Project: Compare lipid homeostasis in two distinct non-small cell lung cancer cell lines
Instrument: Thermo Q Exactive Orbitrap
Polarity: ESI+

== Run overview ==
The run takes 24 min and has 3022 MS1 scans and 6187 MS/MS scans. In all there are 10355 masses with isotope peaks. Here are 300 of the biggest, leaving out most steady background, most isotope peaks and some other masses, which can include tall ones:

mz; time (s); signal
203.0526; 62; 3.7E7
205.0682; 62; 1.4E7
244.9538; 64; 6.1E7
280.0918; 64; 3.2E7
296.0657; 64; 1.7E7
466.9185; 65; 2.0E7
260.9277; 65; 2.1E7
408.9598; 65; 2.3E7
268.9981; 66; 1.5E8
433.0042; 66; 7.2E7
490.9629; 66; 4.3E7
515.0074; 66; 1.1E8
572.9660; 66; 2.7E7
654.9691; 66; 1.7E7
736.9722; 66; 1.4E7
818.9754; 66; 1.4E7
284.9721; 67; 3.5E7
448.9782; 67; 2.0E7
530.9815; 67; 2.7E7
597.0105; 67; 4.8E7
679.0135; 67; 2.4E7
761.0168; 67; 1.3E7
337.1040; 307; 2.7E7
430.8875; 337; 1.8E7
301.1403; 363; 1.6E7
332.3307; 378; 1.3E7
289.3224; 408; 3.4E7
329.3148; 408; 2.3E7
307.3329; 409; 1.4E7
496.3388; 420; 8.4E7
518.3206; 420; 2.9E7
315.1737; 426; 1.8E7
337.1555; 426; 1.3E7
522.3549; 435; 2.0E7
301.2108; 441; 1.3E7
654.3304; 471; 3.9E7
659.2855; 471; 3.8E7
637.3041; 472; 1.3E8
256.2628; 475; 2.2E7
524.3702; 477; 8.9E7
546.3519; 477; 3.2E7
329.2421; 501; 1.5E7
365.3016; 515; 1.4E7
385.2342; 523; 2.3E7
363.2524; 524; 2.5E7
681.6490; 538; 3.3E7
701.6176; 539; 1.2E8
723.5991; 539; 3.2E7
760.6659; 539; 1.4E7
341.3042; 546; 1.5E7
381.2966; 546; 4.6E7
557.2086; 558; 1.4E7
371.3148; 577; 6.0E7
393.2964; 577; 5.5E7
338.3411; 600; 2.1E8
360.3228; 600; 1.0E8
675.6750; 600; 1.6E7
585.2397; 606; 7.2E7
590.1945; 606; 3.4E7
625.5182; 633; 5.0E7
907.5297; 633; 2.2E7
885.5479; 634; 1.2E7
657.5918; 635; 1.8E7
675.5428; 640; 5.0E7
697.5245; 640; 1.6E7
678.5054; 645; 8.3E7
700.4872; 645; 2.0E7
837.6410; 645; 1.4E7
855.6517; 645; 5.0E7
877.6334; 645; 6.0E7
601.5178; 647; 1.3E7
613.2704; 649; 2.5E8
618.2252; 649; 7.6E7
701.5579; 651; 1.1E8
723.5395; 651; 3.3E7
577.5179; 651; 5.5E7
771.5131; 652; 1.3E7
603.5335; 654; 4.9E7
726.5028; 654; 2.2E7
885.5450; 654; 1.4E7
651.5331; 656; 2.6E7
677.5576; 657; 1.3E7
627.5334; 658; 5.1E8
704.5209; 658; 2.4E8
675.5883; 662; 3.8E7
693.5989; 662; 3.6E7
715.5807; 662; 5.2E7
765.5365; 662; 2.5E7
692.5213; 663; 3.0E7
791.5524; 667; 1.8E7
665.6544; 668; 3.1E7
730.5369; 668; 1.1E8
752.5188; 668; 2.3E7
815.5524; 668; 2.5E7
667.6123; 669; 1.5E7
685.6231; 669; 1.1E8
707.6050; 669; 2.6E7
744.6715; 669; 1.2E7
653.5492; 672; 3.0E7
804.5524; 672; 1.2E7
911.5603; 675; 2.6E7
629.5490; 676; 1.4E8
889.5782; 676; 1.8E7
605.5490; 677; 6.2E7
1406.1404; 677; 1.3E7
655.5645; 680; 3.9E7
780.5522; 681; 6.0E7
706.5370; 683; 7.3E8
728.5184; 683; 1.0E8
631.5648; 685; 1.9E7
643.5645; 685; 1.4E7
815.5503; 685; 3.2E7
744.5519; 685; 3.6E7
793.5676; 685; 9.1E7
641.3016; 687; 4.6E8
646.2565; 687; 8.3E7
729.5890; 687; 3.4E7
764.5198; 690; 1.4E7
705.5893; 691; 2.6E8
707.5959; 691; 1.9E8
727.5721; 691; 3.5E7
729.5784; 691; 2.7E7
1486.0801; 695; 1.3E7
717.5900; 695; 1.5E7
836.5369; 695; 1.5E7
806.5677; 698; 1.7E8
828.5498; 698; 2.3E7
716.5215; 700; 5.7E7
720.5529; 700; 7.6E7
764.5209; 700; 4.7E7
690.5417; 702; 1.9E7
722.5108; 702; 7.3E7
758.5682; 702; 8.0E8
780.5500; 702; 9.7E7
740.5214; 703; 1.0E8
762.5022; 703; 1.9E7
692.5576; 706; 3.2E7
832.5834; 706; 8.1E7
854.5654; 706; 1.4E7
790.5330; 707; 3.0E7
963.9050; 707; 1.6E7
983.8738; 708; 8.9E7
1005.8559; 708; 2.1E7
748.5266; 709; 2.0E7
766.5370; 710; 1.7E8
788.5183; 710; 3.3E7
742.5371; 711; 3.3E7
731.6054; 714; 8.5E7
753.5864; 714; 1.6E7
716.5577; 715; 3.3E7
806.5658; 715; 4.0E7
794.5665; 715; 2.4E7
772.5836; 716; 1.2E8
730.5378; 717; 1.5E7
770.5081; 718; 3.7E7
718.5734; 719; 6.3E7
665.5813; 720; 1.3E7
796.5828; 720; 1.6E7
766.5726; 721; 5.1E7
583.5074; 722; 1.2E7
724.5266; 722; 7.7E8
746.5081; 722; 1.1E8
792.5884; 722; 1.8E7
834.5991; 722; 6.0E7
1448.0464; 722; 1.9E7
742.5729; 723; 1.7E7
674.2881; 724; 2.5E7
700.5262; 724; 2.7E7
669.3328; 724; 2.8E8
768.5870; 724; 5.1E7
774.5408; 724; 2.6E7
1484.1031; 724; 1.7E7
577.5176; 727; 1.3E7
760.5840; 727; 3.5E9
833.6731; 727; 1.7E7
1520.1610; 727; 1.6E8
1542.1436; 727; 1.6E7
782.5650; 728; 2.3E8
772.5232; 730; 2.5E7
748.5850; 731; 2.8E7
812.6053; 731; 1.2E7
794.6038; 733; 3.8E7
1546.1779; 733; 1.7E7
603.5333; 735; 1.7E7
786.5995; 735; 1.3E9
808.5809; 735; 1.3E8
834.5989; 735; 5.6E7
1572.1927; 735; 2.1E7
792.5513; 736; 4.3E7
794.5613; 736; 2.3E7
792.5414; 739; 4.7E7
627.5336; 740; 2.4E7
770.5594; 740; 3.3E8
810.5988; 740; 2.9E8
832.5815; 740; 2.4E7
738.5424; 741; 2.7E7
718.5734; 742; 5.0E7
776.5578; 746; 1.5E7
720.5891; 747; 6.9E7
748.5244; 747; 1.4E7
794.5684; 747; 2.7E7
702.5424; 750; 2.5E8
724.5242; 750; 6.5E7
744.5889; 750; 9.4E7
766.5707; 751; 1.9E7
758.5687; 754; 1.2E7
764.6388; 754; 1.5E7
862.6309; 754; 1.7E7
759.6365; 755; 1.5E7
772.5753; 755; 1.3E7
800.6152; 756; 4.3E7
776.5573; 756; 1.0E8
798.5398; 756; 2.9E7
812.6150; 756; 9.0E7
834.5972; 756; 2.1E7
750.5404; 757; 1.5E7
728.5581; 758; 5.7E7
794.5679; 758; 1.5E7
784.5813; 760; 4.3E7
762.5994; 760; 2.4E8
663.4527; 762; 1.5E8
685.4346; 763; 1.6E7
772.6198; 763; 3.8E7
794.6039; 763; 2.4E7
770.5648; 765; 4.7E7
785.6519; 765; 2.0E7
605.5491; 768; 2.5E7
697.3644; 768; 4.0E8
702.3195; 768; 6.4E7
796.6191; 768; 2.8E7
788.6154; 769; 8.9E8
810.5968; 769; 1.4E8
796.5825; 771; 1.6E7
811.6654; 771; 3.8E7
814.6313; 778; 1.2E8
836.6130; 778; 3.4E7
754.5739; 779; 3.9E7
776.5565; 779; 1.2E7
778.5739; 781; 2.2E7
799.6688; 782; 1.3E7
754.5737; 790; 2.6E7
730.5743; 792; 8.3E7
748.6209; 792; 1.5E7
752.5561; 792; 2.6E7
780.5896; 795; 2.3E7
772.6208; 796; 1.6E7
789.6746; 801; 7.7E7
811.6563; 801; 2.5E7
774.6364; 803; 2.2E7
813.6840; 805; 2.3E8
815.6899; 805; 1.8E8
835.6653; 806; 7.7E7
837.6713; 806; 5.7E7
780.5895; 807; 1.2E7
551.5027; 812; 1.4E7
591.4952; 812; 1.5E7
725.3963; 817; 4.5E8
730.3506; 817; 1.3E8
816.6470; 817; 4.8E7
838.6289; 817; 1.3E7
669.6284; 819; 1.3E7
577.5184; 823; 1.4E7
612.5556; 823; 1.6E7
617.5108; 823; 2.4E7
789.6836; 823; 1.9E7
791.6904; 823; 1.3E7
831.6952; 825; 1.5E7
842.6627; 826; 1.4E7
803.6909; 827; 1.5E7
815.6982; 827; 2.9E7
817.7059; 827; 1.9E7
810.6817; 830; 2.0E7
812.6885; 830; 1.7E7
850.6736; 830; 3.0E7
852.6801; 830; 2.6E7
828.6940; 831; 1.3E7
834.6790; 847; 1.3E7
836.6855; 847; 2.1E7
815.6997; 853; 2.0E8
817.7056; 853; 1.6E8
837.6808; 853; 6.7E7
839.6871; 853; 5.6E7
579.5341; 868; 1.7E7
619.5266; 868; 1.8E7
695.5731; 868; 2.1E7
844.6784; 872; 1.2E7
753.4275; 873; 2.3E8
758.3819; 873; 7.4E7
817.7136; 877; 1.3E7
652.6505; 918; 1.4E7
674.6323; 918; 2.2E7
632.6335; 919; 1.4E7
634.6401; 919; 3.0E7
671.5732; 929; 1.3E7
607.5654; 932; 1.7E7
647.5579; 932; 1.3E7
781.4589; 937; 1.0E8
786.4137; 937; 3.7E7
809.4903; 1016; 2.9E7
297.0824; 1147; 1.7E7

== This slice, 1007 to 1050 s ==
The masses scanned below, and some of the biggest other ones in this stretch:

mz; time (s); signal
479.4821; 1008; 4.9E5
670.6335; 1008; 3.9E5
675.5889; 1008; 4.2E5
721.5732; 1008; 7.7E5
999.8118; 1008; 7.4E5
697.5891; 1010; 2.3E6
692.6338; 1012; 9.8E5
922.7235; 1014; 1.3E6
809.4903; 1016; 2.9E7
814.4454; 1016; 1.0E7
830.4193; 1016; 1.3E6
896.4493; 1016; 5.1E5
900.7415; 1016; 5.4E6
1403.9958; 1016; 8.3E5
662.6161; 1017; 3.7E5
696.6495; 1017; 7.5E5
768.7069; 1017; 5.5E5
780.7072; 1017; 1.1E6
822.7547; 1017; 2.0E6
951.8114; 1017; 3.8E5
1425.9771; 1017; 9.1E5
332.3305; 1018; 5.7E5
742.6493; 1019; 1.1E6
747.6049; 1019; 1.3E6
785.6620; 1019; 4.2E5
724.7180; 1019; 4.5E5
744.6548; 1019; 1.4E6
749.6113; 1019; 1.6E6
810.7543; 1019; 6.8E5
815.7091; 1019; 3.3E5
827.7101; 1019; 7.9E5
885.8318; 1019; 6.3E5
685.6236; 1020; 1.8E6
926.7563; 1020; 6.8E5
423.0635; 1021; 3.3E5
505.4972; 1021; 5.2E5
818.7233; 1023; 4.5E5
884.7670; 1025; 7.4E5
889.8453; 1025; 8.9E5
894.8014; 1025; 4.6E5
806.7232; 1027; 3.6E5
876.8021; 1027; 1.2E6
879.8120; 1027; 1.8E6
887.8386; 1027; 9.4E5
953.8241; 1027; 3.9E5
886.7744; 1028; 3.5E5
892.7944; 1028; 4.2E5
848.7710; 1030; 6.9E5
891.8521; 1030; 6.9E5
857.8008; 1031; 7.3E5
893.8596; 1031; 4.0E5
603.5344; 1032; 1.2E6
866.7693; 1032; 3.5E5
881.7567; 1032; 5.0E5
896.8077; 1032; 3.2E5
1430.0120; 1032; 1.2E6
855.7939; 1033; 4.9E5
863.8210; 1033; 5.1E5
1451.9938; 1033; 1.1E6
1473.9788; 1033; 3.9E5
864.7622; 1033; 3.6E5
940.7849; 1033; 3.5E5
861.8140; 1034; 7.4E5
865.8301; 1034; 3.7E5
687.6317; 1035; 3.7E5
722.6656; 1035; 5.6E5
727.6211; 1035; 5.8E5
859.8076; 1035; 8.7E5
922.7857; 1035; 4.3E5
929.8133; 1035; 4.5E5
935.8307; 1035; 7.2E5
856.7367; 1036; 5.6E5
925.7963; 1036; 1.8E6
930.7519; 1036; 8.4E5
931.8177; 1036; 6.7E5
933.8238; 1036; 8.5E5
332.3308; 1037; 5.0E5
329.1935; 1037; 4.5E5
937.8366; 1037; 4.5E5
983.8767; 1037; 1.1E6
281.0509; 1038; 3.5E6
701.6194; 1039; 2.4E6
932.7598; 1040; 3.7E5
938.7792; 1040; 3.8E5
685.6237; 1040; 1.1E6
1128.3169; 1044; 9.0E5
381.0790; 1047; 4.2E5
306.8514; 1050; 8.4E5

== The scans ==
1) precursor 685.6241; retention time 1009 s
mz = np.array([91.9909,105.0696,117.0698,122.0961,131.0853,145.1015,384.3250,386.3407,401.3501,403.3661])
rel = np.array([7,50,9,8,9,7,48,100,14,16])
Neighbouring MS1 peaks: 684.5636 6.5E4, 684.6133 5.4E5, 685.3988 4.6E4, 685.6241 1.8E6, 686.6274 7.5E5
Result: Tentative composition C44H81N2O3+.
Peak formulas, by exact mass:
- 105.0696 C8H9+
- 117.0698 C9H9+
- 122.0961 C8H12N+
- 131.0853 C10H11+
- 145.1015 C11H13+
- 384.3250 C26H42NO+
- 386.3407 C26H44NO+
- 403.3661 C26H47N2O+
Chance of each structure for C44H80N2O3 [M+H]+:
- CCCCCCCCCCCCCCCCCC(=O)NCc1cccc(CNC(=O)CCCCCCCCCCC(O)CCCCCC)c1 0.15
- CCCCCCCCCCCCCCCCCC(=O)NCc1ccc(CNC(=O)CCCCCCCCCCC(O)CCCCCC)cc1 (in silico) 0.04
- something else 0.81

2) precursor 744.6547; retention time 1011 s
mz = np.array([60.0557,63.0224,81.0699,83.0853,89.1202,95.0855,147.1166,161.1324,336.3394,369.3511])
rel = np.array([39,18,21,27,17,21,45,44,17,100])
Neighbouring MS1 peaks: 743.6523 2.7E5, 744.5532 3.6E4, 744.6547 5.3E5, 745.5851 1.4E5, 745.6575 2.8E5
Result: Fragments with one fitting formula: 161.1324 C12H17+, 147.1166 C11H15+, 95.0855 C7H11+, 83.0853 C6H11+, 81.0699 C6H9+, 63.0224 C5H3+. No formula scored well. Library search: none.

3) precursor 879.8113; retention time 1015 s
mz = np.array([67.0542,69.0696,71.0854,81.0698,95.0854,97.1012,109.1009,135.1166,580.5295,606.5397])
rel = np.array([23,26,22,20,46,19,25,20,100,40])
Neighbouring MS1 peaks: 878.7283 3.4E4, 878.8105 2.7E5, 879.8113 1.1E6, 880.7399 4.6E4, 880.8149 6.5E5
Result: Fragments with one fitting formula: 135.1166 C10H15+, 109.1009 C8H13+, 97.1012 C7H13+, 95.0854 C7H11+, 81.0698 C6H9+, 71.0854 C5H11+, 69.0696 C5H9+, 67.0542 C5H7+. No formula scored well. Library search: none.

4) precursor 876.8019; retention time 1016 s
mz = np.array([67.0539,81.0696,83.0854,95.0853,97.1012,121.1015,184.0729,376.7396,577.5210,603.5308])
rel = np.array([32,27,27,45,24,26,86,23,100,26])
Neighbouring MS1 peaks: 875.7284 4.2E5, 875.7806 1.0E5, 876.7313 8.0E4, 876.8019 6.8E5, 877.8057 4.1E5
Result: Lipid: TG 52:2 (C55H102O6, [M+NH4]+).
Peak formulas, by exact mass:
- 67.0539 C5H7+
- 81.0696 C6H9+
- 83.0854 C6H11+
- 95.0853 C7H11+
- 97.1012 C7H13+
- 121.1015 C9H13+

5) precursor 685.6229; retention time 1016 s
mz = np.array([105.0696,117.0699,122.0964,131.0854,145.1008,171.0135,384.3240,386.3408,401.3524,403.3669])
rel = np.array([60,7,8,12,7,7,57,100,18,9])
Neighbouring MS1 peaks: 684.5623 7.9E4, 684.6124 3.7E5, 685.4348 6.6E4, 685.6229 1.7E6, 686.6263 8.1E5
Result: Tentative composition C44H81N2O3+.
Peak formulas, by exact mass:
- 105.0696 C8H9+
- 117.0699 C9H9+
- 122.0964 C8H12N+
- 131.0854 C10H11+
- 145.1008 C11H13+
- 384.3240 C26H42NO+
- 386.3408 C26H44NO+
- 401.3524 C26H45N2O+
- 403.3669 C26H47N2O+
Chance of each structure for C44H80N2O3 [M+H]+:
- CCCCCCCCCCCCCCCCCC(=O)NCc1cccc(CNC(=O)CCCCCCCCCCC(O)CCCCCC)c1 0.15
- CCCCCCCCCCCCCCCCCC(=O)NCc1ccc(CNC(=O)CCCCCCCCCCC(O)CCCCCC)cc1 (in silico) 0.04
- something else 0.81

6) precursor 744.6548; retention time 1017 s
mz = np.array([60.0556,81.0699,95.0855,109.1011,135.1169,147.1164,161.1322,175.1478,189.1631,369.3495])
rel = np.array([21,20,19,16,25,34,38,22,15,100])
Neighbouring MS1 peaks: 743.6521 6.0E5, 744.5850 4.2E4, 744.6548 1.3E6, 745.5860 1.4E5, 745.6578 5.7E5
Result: Fragments with one fitting formula: 161.1322 C12H17+, 147.1164 C11H15+, 135.1169 C10H15+, 109.1011 C8H13+, 95.0855 C7H11+, 81.0699 C6H9+. No formula scored well. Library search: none.

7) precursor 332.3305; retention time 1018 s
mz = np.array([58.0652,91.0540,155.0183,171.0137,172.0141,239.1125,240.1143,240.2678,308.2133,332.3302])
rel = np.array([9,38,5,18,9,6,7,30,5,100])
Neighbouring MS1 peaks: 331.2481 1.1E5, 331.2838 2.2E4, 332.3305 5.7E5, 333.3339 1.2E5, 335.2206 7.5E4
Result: [M]+ of C23H42N: Benzyl-dimethyl-tetradecylammonium, CCCCCCCCCCCCCC[N+](C)(C)Cc1ccccc1, or an isomer much like it. Class: Benzene and substituted derivatives.
Peak formulas, by exact mass:
- 58.0652 C3H8N+
- 91.0540 C7H7+
- 240.2678 C16H34N+ (loss of C7H8)
- 332.3302 precursor
Chance of each structure for C23H42N [M]+:
- Benzyl-dimethyl-tetradecylammonium, CCCCCCCCCCCCCC[N+](C)(C)Cc1ccccc1 0.48
- something else 0.52

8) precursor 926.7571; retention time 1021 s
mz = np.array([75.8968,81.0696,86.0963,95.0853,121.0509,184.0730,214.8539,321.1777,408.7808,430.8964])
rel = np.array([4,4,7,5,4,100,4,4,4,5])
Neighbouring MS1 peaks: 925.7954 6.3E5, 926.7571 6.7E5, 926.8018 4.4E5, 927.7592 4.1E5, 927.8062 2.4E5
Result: phosphatidylcholine; PC 46:2; C54H104NO8P; [M+H]+.
Peak formulas, by exact mass:
- 86.0963 C5H12N+
- 95.0853 C7H11+
- 184.0730 C5H15NO4P+

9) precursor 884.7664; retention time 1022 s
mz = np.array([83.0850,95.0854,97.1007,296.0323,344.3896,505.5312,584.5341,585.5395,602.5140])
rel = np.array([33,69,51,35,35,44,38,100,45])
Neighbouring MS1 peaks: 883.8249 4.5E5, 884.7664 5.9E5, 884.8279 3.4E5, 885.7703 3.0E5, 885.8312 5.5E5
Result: Tentative composition C56H102NO6+. This scan alone may not settle the call.
Peak formulas, by exact mass:
- 83.0850 C6H11+
- 95.0854 C7H11+
- 97.1007 C7H13+
- 602.5140 C38H68NO4+

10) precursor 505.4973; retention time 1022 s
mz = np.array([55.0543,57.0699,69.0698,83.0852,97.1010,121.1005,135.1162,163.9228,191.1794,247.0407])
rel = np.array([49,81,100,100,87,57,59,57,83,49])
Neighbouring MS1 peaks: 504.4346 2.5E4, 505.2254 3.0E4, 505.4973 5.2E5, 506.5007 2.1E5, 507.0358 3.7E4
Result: Tentative composition C34H65O2+.
Peak formulas, by exact mass:
- 55.0543 C4H7+
- 57.0699 C4H9+
- 69.0698 C5H9+
- 83.0852 C6H11+
- 97.1010 C7H13+
- 121.1005 C9H13+
- 135.1162 C10H15+
- 191.1794 C14H23+

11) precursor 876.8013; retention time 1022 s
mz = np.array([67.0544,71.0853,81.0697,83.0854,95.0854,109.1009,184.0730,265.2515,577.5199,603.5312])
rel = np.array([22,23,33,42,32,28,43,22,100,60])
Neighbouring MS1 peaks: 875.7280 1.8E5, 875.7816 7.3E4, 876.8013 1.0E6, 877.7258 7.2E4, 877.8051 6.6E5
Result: Level 3: TG 52:2 | C55H102O6 | [M+NH4]+.
Peak formulas, by exact mass:
- 67.0544 C5H7+
- 71.0853 C5H11+
- 81.0697 C6H9+
- 83.0854 C6H11+
- 95.0854 C7H11+
- 109.1009 C8H13+
- 265.2515 C18H33O+
- 577.5199 C37H69O4+
- 603.5312 C39H71O4+

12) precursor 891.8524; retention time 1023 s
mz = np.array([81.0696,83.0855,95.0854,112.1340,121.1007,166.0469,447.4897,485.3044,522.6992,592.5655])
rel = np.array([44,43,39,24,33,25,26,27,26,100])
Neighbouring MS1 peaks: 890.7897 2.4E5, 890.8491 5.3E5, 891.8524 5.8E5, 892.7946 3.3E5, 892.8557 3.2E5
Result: Fragments with one fitting formula: 121.1007 C9H13+, 95.0854 C7H11+, 83.0855 C6H11+, 81.0696 C6H9+. No formula scored well. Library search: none.

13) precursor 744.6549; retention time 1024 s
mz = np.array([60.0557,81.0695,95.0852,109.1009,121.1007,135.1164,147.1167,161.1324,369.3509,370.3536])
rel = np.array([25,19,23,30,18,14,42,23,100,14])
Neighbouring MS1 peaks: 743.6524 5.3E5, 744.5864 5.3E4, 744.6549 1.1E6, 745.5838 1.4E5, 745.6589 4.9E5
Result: Fragments with one fitting formula: 161.1324 C12H17+, 147.1167 C11H15+, 135.1164 C10H15+, 121.1007 C9H13+, 109.1009 C8H13+, 95.0852 C7H11+, 81.0695 C6H9+. No formula scored well. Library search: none.

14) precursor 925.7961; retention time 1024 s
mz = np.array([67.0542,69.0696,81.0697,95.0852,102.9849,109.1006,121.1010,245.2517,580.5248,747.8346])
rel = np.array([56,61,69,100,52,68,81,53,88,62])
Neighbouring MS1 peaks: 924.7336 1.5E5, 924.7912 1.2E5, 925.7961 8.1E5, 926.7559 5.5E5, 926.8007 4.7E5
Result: Tentative composition C58H105N2O6+. Another ion of the same compound would help confirm this.
Peak formulas, by exact mass:
- 67.0542 C5H7+
- 69.0696 C5H9+
- 81.0697 C6H9+
- 95.0852 C7H11+
- 109.1006 C8H13+
- 121.1010 C9H13+

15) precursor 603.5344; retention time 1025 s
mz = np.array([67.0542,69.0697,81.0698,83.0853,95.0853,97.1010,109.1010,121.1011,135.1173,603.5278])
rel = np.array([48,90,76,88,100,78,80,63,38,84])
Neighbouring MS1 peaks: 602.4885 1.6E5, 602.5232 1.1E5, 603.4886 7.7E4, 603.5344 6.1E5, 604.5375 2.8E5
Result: Formula candidates: C39H71O4+ 0.54. If right, neutral C39H70O4, [M+H]+. Under C39H71O4+: peaks explained: 135.1173 C10H15+, 121.1011 C9H13+, 109.1010 C8H13+, 97.1010 C7H13+, 95.0853 C7H11+, 83.0853 C6H11+, 81.0698 C6H9+, 69.0697 C5H9+, 67.0542 C5H7+. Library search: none.

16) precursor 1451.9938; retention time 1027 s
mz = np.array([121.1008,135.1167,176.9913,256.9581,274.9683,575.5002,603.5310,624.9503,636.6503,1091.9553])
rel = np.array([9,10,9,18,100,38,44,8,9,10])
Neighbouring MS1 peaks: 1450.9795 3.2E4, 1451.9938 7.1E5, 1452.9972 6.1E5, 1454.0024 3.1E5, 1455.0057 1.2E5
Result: Likely formula C79H146O17P2 ([M+Na]+, ion C79H146NaO17P2+). Class: Glycerophospholipids.
Peak formulas, by exact mass:
- 121.1008 C9H13+
- 135.1167 C10H15+
- 176.9913 C3H7NaO5P+
- 256.9581 C3H8NaO8P2+
- 274.9683 C3H10NaO9P2+

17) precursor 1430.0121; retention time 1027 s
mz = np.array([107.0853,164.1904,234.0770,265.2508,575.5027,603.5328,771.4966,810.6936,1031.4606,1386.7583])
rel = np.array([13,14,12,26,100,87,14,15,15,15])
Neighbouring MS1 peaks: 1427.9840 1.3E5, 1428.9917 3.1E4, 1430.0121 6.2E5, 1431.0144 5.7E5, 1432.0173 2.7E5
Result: Appears at about the same time as scan 16, and the two masses fit one molecule, C79H146O17P2, as [M+Na]+ there and [M+H]+ here. That would make the ion C79H147O17P2+.

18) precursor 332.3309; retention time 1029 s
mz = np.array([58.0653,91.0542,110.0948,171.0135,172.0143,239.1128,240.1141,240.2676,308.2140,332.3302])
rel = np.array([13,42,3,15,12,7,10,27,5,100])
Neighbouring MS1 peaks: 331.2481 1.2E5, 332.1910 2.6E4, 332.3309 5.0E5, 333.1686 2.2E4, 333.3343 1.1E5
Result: [M]+ of C23H42N: Benzyl-dimethyl-tetradecylammonium, CCCCCCCCCCCCCC[N+](C)(C)Cc1ccccc1, or an isomer much like it. Class: Benzene and substituted derivatives.
Peak formulas, by exact mass:
- 58.0653 C3H8N+
- 91.0542 C7H7+
- 240.2676 C16H34N+ (loss of C7H8)
- 332.3302 precursor
Chance of each structure for C23H42N [M]+:
- Benzyl-dimethyl-tetradecylammonium, CCCCCCCCCCCCCC[N+](C)(C)Cc1ccccc1 0.48
- something else 0.52

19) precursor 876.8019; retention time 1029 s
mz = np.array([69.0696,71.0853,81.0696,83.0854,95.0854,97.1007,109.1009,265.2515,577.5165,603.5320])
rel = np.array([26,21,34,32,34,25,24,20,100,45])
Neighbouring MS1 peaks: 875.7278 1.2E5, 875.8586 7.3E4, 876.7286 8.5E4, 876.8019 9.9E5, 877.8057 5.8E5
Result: Level 3: TG 52:2 | C55H102O6 | [M+NH4]+.
Peak formulas, by exact mass:
- 69.0696 C5H9+
- 71.0853 C5H11+
- 81.0696 C6H9+
- 83.0854 C6H11+
- 95.0854 C7H11+
- 97.1007 C7H13+
- 109.1009 C8H13+
- 265.2515 C18H33O+
- 577.5165 C37H69O4+
- 603.5320 C39H71O4+

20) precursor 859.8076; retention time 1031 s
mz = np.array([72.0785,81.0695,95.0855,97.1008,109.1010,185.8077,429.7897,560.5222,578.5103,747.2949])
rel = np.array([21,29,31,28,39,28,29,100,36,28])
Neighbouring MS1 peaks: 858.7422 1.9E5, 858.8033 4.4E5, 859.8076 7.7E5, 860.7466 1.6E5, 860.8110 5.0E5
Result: Fragments with one fitting formula: 109.1010 C8H13+, 97.1008 C7H13+, 95.0855 C7H11+, 81.0695 C6H9+. No formula scored well. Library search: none.

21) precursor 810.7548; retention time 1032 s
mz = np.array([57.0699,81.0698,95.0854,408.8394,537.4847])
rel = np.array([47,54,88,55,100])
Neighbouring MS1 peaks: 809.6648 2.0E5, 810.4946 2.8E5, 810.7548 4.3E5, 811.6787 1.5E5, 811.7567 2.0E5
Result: Likely formula C50H96O6 ([M+NH4]+, ion C50H100NO6+). Class: Glycerolipids. The spectrum may be mixed.
Peak formulas, by exact mass:
- 57.0699 C4H9+
- 81.0698 C6H9+
- 95.0854 C7H11+
- 537.4847 C34H65O4+

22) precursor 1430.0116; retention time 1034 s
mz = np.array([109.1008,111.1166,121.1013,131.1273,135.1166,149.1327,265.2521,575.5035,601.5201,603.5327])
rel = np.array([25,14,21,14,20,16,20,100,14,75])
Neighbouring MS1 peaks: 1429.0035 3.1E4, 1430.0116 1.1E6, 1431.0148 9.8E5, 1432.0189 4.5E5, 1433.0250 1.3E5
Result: Comes out with scan 16, and together they fit one molecule, C79H146O17P2, as [M+Na]+ there and [M+H]+ here. So this ion is probably C79H147O17P2+.

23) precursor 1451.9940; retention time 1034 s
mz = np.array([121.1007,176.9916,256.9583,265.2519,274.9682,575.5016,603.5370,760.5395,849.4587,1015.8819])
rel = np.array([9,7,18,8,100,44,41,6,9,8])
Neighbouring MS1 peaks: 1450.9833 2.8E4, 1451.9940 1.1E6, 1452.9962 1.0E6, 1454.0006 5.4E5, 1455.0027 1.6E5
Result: Likely formula C79H146O17P2 ([M+Na]+, ion C79H146NaO17P2+).
Peak formulas, by exact mass:
- 121.1007 C9H13+
- 176.9916 C3H7NaO5P+
- 256.9583 C3H8NaO8P2+
- 265.2519 C18H33O+
- 274.9682 C3H10NaO9P2+

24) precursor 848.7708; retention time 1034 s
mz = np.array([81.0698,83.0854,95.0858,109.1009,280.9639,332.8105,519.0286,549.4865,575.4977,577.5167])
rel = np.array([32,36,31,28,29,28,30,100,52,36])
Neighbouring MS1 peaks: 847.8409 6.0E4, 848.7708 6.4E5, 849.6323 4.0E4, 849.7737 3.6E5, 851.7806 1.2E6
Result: Tentative composition C53H102NO6+.

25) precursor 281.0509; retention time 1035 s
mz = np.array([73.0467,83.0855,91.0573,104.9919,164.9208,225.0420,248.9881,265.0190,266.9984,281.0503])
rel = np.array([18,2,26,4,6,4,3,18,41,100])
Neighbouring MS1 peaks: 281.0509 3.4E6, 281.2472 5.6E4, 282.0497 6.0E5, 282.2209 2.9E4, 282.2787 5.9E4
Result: Likely siloxane background ion.

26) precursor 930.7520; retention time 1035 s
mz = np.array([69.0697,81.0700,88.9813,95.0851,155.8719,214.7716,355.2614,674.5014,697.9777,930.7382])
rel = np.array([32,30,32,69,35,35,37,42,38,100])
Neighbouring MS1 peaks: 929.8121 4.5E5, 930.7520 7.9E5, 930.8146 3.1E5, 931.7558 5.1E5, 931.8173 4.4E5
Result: Tentative composition C60H100NO6+.

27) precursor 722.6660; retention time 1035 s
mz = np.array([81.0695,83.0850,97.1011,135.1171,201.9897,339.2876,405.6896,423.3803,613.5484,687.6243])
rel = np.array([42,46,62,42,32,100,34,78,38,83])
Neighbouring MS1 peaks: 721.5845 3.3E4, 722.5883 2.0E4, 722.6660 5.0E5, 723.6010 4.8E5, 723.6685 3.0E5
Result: Lipid: DG 18:1_24:1 (C45H84O5, [M+NH4]+).
Peak formulas, by exact mass:
- 81.0695 C6H9+
- 83.0850 C6H11+
- 97.1011 C7H13+
- 135.1171 C10H15+
- 339.2876 C21H39O3+

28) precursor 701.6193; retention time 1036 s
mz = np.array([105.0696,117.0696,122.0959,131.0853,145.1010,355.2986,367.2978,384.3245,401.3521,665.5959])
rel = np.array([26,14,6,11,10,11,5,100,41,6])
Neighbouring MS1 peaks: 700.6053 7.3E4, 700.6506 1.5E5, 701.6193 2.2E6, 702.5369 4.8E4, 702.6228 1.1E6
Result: Tentative composition C44H81N2O4+.
Peak formulas, by exact mass:
- 105.0696 C8H9+
- 117.0696 C9H9+
- 122.0959 C8H12N+
- 131.0853 C10H11+
- 145.1010 C11H13+
- 355.2986 C25H39O+
- 367.2978 C26H39O+
- 384.3245 C26H42NO+
- 401.3521 C26H45N2O+
- 665.5959 C44H77N2O2+ (loss of 2 H2O)
Chance of each structure for C44H80N2O4 [M+H]+:
- CCCCCCC(O)CCCCCCCCCCC(=O)NCc1cccc(CNC(=O)CCCCCCCCCCC(O)CCCCCC)c1 0.47
- something else 0.53

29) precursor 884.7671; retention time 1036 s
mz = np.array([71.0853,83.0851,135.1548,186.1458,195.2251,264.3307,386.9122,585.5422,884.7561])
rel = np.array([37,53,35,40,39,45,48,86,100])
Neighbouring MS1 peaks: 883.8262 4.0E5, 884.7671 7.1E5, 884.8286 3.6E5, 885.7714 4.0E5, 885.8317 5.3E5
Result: Tentative composition C56H102NO6+. This scan alone may not settle the call.

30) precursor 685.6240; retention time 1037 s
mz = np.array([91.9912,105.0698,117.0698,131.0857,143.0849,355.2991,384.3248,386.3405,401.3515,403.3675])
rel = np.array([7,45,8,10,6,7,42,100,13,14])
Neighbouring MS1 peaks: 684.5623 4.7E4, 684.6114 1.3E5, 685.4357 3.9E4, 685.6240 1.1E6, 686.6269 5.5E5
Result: Tentative composition C44H81N2O3+.
Peak formulas, by exact mass:
- 105.0698 C8H9+
- 117.0698 C9H9+
- 131.0857 C10H11+
- 143.0849 C11H11+
- 355.2991 C25H39O+
- 384.3248 C26H42NO+
- 386.3405 C26H44NO+
- 401.3515 C26H45N2O+
- 403.3675 C26H47N2O+
Chance of each structure for C44H80N2O3 [M+H]+:
- CCCCCCCCCCCCCCCCCC(=O)NCc1cccc(CNC(=O)CCCCCCCCCCC(O)CCCCCC)c1 0.15
- CCCCCCCCCCCCCCCCCC(=O)NCc1ccc(CNC(=O)CCCCCCCCCCC(O)CCCCCC)cc1 (in silico) 0.04
- something else 0.81

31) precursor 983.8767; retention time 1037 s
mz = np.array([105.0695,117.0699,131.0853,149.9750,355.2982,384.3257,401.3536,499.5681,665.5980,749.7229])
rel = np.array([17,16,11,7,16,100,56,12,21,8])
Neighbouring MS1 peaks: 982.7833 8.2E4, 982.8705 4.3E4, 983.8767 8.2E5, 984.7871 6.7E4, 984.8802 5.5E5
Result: Fragments with one fitting formula: 131.0853 C10H11+, 117.0699 C9H9+, 105.0695 C8H9+. No formula scored well. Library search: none.

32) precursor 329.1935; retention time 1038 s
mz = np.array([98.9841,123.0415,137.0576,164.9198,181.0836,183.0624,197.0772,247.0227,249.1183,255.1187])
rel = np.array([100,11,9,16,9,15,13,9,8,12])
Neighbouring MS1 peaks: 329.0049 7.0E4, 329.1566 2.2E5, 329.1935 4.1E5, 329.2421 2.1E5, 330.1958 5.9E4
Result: Formula candidates: C15H30NaO6+ 0.10. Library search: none. The spectrum may be mixed.

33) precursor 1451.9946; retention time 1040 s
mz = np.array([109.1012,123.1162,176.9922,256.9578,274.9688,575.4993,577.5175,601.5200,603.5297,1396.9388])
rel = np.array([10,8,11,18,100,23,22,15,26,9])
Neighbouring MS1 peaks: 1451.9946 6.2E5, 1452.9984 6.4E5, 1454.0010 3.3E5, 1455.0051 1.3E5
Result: Likely formula C79H146O17P2 ([M+Na]+, ion C79H146NaO17P2+).
Peak formulas, by exact mass:
- 109.1012 C8H13+
- 123.1162 C9H15+
- 176.9922 C3H7NaO5P+
- 256.9578 C3H8NaO8P2+
- 274.9688 C3H10NaO9P2+

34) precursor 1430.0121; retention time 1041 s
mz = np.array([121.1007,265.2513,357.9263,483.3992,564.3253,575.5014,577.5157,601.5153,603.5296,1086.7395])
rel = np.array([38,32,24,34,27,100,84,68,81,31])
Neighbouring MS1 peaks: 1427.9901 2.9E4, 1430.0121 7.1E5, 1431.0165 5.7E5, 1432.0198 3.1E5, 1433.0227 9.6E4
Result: This mass peaks at the same time as that of scan 16, and the two masses fit one molecule, C79H146O17P2, as [M+Na]+ there and [M+H]+ here. The ion is then C79H147O17P2+.

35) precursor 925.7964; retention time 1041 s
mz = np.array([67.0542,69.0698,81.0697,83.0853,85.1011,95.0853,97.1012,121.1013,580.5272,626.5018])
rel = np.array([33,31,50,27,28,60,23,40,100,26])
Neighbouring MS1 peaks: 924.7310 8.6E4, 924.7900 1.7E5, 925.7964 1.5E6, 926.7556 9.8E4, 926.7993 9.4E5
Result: Fragments with one fitting formula: 121.1013 C9H13+, 97.1012 C7H13+, 95.0853 C7H11+, 85.1011 C6H13+, 83.0853 C6H11+, 81.0697 C6H9+, 69.0698 C5H9+, 67.0542 C5H7+. No formula scored well. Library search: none.

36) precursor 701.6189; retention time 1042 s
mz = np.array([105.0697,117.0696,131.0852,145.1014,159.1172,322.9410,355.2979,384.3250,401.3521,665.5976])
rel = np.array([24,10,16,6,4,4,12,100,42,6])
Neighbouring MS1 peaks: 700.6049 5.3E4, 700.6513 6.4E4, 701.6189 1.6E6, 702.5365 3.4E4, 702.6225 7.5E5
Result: Tentative composition C44H81N2O4+.
Peak formulas, by exact mass:
- 105.0697 C8H9+
- 117.0696 C9H9+
- 131.0852 C10H11+
- 145.1014 C11H13+
- 159.1172 C12H15+
- 355.2979 C25H39O+
- 384.3250 C26H42NO+
- 401.3521 C26H45N2O+
- 665.5976 C44H77N2O2+ (loss of 2 H2O)
Chance of each structure for C44H80N2O4 [M+H]+:
- CCCCCCC(O)CCCCCCCCCCC(=O)NCc1cccc(CNC(=O)CCCCCCCCCCC(O)CCCCCC)c1 0.47
- something else 0.53

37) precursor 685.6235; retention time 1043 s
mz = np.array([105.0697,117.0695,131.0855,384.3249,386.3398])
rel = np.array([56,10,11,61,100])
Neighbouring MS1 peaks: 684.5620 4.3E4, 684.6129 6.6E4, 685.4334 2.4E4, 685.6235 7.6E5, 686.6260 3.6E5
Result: Likely formula C44H80N2O3 ([M+H]+, ion C44H81N2O3+). Class: Fatty Acyls. This scan alone may not settle the call.
Peak formulas, by exact mass:
- 105.0697 C8H9+
- 117.0695 C9H9+
- 131.0855 C10H11+
- 384.3249 C26H42NO+
- 386.3398 C26H44NO+
Chance of each structure for C44H80N2O3 [M+H]+:
- CCCCCCCCCCCCCCCCCC(=O)NCc1cccc(CNC(=O)CCCCCCCCCCC(O)CCCCCC)c1 0.22
- something else 0.78

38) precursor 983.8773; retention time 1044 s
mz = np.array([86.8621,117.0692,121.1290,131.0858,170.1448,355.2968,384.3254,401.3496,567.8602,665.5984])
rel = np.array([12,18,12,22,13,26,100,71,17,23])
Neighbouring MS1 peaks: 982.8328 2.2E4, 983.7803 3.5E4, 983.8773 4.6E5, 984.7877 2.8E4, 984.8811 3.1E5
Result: Fragments with one fitting formula: 131.0858 C10H11+, 117.0692 C9H9+. No formula scored well. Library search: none.

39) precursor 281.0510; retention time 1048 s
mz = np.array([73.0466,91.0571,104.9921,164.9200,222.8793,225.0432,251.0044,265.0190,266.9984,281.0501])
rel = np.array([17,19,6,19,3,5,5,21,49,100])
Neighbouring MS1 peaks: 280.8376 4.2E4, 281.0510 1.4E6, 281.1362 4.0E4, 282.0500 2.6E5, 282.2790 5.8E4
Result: Likely siloxane background ion.

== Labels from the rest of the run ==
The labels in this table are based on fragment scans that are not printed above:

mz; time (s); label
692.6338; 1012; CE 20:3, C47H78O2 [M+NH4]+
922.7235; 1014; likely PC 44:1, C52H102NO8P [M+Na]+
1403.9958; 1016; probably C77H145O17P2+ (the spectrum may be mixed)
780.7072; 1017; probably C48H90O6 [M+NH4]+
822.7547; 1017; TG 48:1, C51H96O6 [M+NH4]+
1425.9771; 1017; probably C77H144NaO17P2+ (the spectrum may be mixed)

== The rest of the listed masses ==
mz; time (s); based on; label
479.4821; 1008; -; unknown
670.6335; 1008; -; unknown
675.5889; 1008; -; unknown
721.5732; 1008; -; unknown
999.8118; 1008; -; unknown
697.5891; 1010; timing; probably [M+Na]+ of the molecule that gives 692.6338 (CE 20:3)
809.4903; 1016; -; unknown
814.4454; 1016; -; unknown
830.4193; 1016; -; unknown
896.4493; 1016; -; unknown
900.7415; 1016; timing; probably [M+H]+ of the molecule that gives 922.7235 (likely PC 44:1)
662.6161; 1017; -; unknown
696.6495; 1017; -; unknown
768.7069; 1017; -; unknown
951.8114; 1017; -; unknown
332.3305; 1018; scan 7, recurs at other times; Benzyl-dimethyl-tetradecylammonium or an isomer, C23H42N [M]+, usually a lab contaminant (perhaps background, or a peak's tail)
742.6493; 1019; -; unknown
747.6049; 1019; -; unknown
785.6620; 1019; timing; probably [M+Na]+ of the molecule that gives 780.7072 (C48H90O6)
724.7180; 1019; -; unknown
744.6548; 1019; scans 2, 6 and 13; unknown
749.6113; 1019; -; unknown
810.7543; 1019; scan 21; probably C50H96O6 [M+NH4]+ (the spectrum may be mixed)
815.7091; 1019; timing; probably [M+Na]+ of the molecule that gives 810.7543 (C50H96O6)
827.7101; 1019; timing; probably [M+Na]+ of the molecule that gives 822.7547 (TG 48:1)
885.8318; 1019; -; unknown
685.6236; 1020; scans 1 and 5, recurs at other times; tentatively C44H81N2O3+ (perhaps background, or a peak's tail)
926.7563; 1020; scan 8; PC 46:2, C54H104NO8P [M+H]+
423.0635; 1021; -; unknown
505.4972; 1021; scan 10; tentatively C34H65O2+
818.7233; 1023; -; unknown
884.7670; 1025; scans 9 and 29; tentatively C56H102NO6+
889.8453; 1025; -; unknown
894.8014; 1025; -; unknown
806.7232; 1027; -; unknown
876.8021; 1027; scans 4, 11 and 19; TG 52:2, C55H102O6 [M+NH4]+
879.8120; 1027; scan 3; unknown
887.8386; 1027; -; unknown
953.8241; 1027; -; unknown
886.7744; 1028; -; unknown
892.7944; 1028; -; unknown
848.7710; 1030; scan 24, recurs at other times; tentatively C53H102NO6+ (perhaps background, or a peak's tail)
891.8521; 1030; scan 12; unknown
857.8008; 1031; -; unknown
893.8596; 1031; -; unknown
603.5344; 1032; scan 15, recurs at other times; unknown (perhaps background, or a peak's tail)
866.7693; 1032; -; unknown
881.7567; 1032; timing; probably [M+Na]+ of the molecule that gives 876.8021 (TG 52:2)
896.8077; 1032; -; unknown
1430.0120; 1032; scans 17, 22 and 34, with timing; probably [M+H]+ of the molecule that gives 1451.9938 (C79H146O17P2)
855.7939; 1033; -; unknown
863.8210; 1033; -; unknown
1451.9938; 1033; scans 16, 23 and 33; probably C79H146O17P2 [M+Na]+
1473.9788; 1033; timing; probably [M+2Na-H]+ of the molecule that gives 1451.9938 (C79H146O17P2)
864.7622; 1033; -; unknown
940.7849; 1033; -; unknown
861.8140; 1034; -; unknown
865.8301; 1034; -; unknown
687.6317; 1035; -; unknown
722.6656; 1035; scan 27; DG 18:1_24:1, C45H84O5 [M+NH4]+
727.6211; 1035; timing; probably [M+Na]+ of the molecule that gives 722.6656 (DG 18:1_24:1)
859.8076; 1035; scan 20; unknown
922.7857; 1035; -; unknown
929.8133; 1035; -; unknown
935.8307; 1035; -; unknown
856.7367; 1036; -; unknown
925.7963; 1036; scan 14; tentatively C58H105N2O6+
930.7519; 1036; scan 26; tentatively C60H100NO6+
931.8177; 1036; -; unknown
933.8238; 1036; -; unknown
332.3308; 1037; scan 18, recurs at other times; Benzyl-dimethyl-tetradecylammonium or an isomer, C23H42N [M]+, usually a lab contaminant (perhaps background, or a peak's tail)
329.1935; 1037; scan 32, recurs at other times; unknown (perhaps background, or a peak's tail)
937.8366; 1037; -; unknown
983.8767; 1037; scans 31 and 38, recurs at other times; unknown (perhaps background, or a peak's tail)
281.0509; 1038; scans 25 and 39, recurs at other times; probably a siloxane background ion (perhaps background, or a peak's tail)
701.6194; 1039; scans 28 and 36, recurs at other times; tentatively C44H81N2O4+ (perhaps background, or a peak's tail)
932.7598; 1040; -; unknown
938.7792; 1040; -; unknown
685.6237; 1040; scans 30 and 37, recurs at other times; probably C44H80N2O3 [M+H]+ (perhaps background, or a peak's tail)
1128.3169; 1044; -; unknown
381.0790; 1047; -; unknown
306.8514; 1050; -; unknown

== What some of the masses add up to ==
- At 1012 s, 2 masses probably come from one molecule, CE 20:3 (C47H78O2): 692.6338 [M+NH4]+ and 697.5891 [M+Na]+.
- At 1014 s, 2 masses probably come from one molecule, likely PC 44:1 (C52H102NO8P): 922.7235 [M+Na]+ and 900.7415 [M+H]+.
- At 1017 s, 2 masses probably come from one molecule, TG 48:1 (C51H96O6): 822.7547 [M+NH4]+ and 827.7101 [M+Na]+.
- At 1017 s, 2 masses probably come from one molecule, C48H90O6: 780.7072 [M+NH4]+ and 785.6620 [M+Na]+.
- At 1019 s, 2 masses probably come from one molecule, C50H96O6: 810.7543 [M+NH4]+ and 815.7091 [M+Na]+.
- At 1027 s, 2 masses probably come from one molecule, TG 52:2 (C55H102O6): 876.8021 [M+NH4]+ and 881.7567 [M+Na]+.
- At 1033 s, 3 masses probably come from one molecule, C79H146O17P2: 1451.9938 [M+Na]+, 1430.0120 [M+H]+ and 1473.9788 [M+2Na-H]+.
- At 1035 s, 2 masses probably come from one molecule, DG 18:1_24:1 (C45H84O5): 722.6656 [M+NH4]+ and 727.6211 [M+Na]+.